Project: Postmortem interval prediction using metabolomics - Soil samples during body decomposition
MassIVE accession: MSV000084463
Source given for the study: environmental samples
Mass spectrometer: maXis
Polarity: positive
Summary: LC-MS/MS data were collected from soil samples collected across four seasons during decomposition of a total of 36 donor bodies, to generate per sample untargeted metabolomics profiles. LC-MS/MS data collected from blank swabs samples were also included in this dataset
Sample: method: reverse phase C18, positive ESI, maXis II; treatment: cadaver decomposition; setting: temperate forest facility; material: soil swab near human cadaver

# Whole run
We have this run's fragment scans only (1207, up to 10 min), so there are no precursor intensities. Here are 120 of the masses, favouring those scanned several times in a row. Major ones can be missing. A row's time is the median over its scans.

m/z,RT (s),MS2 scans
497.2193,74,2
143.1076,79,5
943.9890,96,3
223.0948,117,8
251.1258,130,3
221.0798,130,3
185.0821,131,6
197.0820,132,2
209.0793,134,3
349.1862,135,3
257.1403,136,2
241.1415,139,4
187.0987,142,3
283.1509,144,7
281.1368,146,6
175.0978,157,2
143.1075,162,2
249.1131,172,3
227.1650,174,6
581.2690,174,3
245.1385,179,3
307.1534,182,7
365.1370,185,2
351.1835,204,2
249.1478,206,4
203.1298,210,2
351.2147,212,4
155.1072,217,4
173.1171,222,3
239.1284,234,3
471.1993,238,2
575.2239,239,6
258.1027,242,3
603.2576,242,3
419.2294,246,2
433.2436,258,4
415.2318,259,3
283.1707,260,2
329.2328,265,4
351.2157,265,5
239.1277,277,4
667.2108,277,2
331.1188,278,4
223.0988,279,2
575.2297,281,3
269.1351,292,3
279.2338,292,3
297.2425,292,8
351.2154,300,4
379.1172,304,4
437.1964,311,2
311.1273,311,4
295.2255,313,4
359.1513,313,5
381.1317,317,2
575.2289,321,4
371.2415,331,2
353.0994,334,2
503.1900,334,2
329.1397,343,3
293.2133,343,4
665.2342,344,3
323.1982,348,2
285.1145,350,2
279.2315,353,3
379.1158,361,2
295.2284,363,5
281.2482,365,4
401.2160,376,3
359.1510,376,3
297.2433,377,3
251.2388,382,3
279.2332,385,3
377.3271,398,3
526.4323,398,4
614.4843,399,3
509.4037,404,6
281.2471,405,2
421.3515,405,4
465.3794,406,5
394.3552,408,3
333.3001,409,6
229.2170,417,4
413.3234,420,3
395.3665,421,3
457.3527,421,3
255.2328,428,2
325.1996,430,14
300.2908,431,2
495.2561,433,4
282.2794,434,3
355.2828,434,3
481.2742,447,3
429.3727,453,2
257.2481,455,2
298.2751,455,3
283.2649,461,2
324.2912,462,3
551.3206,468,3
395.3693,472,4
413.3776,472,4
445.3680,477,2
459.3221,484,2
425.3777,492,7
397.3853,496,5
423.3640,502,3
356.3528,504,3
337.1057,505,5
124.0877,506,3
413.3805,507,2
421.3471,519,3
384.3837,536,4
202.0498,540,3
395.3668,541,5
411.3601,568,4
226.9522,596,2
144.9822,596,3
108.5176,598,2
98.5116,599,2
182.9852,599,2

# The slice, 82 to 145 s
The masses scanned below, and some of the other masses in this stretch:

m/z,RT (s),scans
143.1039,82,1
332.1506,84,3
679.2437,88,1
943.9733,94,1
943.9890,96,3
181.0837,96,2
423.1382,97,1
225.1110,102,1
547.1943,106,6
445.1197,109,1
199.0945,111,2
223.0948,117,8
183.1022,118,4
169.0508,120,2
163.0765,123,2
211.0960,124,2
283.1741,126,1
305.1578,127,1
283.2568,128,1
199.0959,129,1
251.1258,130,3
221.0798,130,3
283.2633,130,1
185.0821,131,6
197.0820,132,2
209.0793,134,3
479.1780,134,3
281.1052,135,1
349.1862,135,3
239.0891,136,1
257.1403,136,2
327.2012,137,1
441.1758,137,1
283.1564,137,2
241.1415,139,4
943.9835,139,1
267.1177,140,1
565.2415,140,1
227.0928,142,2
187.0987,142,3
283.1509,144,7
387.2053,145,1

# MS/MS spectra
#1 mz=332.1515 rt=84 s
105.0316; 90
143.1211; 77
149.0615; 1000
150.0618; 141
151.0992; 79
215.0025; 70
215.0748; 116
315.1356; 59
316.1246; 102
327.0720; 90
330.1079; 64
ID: Best structure, with high confidence: Diethylene glycol dibenzoate, O=C(OCCOCCOC(=O)c1ccccc1)c1ccccc1 (C18H18O5, [M+NH4]+). Estimated probability 0.93. Likely class: Benzene and substituted derivatives.
Assigned peaks: m/z 105.0316 C7H5O+ benzoyl; m/z 149.0615 C9H9O2+
Ranked candidates for C18H18O5 [M+NH4]+: Diethylene glycol dibenzoate, O=C(OCCOCCOC(=O)c1ccccc1)c1ccccc1 (93%); not listed (7%)

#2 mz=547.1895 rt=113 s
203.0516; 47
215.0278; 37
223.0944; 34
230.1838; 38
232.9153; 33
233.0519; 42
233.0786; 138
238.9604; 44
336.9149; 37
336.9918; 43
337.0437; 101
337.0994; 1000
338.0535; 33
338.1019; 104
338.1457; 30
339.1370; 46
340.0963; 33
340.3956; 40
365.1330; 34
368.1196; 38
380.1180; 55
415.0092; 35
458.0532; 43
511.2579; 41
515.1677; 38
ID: Formula candidates: C26H31N2O11+ 0.09.

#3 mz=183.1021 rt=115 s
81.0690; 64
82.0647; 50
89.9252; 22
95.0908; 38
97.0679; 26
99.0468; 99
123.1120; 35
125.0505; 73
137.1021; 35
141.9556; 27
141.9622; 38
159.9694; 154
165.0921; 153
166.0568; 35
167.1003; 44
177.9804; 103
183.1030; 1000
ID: Composition C10H15O3+; not identified further. This scan alone may not settle the call.

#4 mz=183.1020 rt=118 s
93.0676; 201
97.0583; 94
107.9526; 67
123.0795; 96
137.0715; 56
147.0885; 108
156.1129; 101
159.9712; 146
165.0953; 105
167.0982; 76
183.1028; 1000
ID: Composition C10H15O3+; not identified further. This scan alone may not settle the call.

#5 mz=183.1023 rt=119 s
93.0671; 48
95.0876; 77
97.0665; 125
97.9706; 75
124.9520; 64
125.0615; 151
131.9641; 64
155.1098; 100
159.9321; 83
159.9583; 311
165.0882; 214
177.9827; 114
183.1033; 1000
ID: Composition C10H15O3+; not identified further. This scan alone may not settle the call.

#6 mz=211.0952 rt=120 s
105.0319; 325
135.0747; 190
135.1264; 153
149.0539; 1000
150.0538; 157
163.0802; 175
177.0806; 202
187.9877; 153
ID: Composition C11H15O4+; not identified further. This scan alone may not settle the call. Much of the strong signal is not assigned to this ion.

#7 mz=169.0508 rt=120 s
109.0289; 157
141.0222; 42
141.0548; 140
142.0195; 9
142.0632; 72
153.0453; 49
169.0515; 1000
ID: Likely formula C8H8O4 ([M+H]+, ion C8H9O4+). This scan alone may not settle the call. Estimated probability 0.72.
Assigned peaks: m/z 109.0289 C6H5O2+; m/z 141.0548 C7H9O3+
Ranked candidates for C8H8O4 [M+H]+: methyl 2-(3,5-dioxocyclopenten-1-yl)acetate, COC(=O)CC1=CC(=O)CC1=O (12%); COC12C=C(O)C=CC1(C=O)O2 (5%); not listed (83%)

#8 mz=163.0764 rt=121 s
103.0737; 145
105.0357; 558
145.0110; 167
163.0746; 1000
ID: Best ion formula, uncertain: C10H11O2+. This scan alone may not settle the call.

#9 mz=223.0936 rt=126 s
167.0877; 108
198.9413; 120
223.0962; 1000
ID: Best ion formula, uncertain: C10H16NaO4+. This ion alone may not settle the call.

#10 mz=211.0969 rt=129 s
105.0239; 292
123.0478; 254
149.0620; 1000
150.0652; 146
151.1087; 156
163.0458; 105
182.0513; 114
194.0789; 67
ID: Best ion formula, uncertain: C11H15O4+. This scan alone may not settle the call. Much of the strong signal is not assigned to this ion.

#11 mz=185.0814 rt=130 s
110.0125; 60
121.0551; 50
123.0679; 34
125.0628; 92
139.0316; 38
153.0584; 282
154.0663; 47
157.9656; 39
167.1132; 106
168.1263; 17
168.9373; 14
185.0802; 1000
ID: Best ion formula, uncertain: C9H13O4+.

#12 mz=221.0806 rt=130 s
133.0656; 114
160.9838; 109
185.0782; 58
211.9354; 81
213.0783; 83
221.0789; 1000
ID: Best ion formula, uncertain: C12H13O4+.

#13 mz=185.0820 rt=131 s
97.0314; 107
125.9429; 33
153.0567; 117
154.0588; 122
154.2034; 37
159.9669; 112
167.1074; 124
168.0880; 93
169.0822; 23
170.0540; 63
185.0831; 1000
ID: Best ion formula, uncertain: C9H13O4+. This scan alone may not settle the call.

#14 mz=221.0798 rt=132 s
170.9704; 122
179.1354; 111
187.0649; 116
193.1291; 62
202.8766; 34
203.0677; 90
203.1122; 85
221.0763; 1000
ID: Composition C10H14NaO4+; not identified further. This ion alone may not settle the call.

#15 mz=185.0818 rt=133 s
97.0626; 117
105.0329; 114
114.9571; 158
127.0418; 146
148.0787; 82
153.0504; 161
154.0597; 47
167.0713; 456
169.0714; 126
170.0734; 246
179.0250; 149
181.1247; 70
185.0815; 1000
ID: Composition C9H13O4+; not identified further. This scan alone may not settle the call.

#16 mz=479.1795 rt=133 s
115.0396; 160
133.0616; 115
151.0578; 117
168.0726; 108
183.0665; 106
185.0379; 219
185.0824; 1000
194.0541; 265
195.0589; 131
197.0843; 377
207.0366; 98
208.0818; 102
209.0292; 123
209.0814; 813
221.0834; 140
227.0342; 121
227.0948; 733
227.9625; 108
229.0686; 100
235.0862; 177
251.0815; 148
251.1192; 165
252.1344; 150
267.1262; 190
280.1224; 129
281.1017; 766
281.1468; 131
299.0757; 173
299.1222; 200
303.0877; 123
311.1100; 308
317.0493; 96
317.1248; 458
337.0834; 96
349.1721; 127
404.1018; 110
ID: Likely Kelampayoside A, COc1cc(OC2OC(COC3OCC(O)(CO)C3O)C(O)C(O)C2O)cc(OC)c1OC or a close isomer (C20H30O13, [M+H]+). Estimated probability 0.83. Likely class: Organooxygen compounds. This scan alone may not settle the call.
Assigned peaks: m/z 115.0396 C5H7O3+; m/z 183.0665 C9H11O4+; m/z 185.0824 C9H13O4+; m/z 209.0292 C6H9O8+; m/z 209.0814 C11H13O4+; m/z 227.0342 C13H7O4+; m/z 229.0686 C10H13O6+; m/z 281.1017 C14H17O6+; m/z 299.0757 C13H15O8+; m/z 311.1100 C15H19O7+; m/z 317.0493 C12H13O10+; m/z 317.1248 C14H21O8+
Ranked candidates for C20H30O13 [M+H]+: Kelampayoside A, COc1cc(OC2OC(COC3OCC(O)(CO)C3O)C(O)C(O)C2O)cc(OC)c1OC (22%); COc1cc(OC2OC(COC3OCC(O)C(O)C3O)C(O)C(O)C2O)cc(OC)c1OC (3%); not listed (75%)

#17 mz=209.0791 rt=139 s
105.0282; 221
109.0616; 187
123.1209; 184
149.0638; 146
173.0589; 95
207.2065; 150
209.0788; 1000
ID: Best ion formula, uncertain: C11H13O4+. This scan alone may not settle the call.

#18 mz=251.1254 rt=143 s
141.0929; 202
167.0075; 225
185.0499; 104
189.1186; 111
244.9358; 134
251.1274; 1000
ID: Best ion formula, uncertain: C12H20NaO4+. This ion alone may not settle the call.

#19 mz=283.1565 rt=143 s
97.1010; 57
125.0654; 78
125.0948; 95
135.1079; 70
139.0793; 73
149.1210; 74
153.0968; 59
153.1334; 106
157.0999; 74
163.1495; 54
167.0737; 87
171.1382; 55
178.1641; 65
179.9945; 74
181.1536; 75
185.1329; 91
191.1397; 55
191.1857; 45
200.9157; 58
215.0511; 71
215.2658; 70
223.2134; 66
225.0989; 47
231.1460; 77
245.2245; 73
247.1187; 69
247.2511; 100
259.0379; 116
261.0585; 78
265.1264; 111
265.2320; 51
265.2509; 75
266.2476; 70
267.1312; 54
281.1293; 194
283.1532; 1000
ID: By mass alone: 163.1495 C12H19+, 97.1010 C7H13+.

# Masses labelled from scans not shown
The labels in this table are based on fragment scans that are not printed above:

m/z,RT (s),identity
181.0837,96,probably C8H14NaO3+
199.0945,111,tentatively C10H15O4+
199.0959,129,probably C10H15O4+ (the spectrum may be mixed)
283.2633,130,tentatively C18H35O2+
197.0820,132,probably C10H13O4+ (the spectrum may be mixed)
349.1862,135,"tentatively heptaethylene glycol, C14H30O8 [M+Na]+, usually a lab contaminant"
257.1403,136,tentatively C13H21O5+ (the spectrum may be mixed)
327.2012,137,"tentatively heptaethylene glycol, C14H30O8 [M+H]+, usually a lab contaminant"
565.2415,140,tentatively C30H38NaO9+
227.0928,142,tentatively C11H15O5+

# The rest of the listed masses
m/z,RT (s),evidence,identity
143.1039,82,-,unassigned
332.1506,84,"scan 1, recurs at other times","Diethylene glycol dibenzoate, C18H18O5 [M+NH4]+, usually a lab contaminant (perhaps background, or a peak's tail)"
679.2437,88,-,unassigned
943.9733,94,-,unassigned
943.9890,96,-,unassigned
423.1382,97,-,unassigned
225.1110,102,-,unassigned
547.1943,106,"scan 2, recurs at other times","unassigned (perhaps background, or a peak's tail)"
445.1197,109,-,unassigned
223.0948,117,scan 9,tentatively C10H16NaO4+
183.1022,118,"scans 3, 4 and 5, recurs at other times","probably C10H15O3+ (perhaps background, or a peak's tail)"
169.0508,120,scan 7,probably C8H8O4 [M+H]+
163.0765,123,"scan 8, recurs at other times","tentatively C10H11O2+ (perhaps background, or a peak's tail)"
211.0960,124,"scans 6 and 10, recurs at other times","probably C11H15O4+ (the spectrum may be mixed) (perhaps background, or a peak's tail)"
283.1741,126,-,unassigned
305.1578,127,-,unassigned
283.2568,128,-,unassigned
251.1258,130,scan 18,tentatively C12H20NaO4+
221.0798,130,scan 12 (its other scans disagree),tentatively C12H13O4+
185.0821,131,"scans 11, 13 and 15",tentatively C9H13O4+
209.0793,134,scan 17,tentatively C11H13O4+
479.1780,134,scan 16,"likely Kelampayoside A or an isomer, C20H30O13 [M+H]+"
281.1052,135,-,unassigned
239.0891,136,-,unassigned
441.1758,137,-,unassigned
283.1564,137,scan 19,unassigned
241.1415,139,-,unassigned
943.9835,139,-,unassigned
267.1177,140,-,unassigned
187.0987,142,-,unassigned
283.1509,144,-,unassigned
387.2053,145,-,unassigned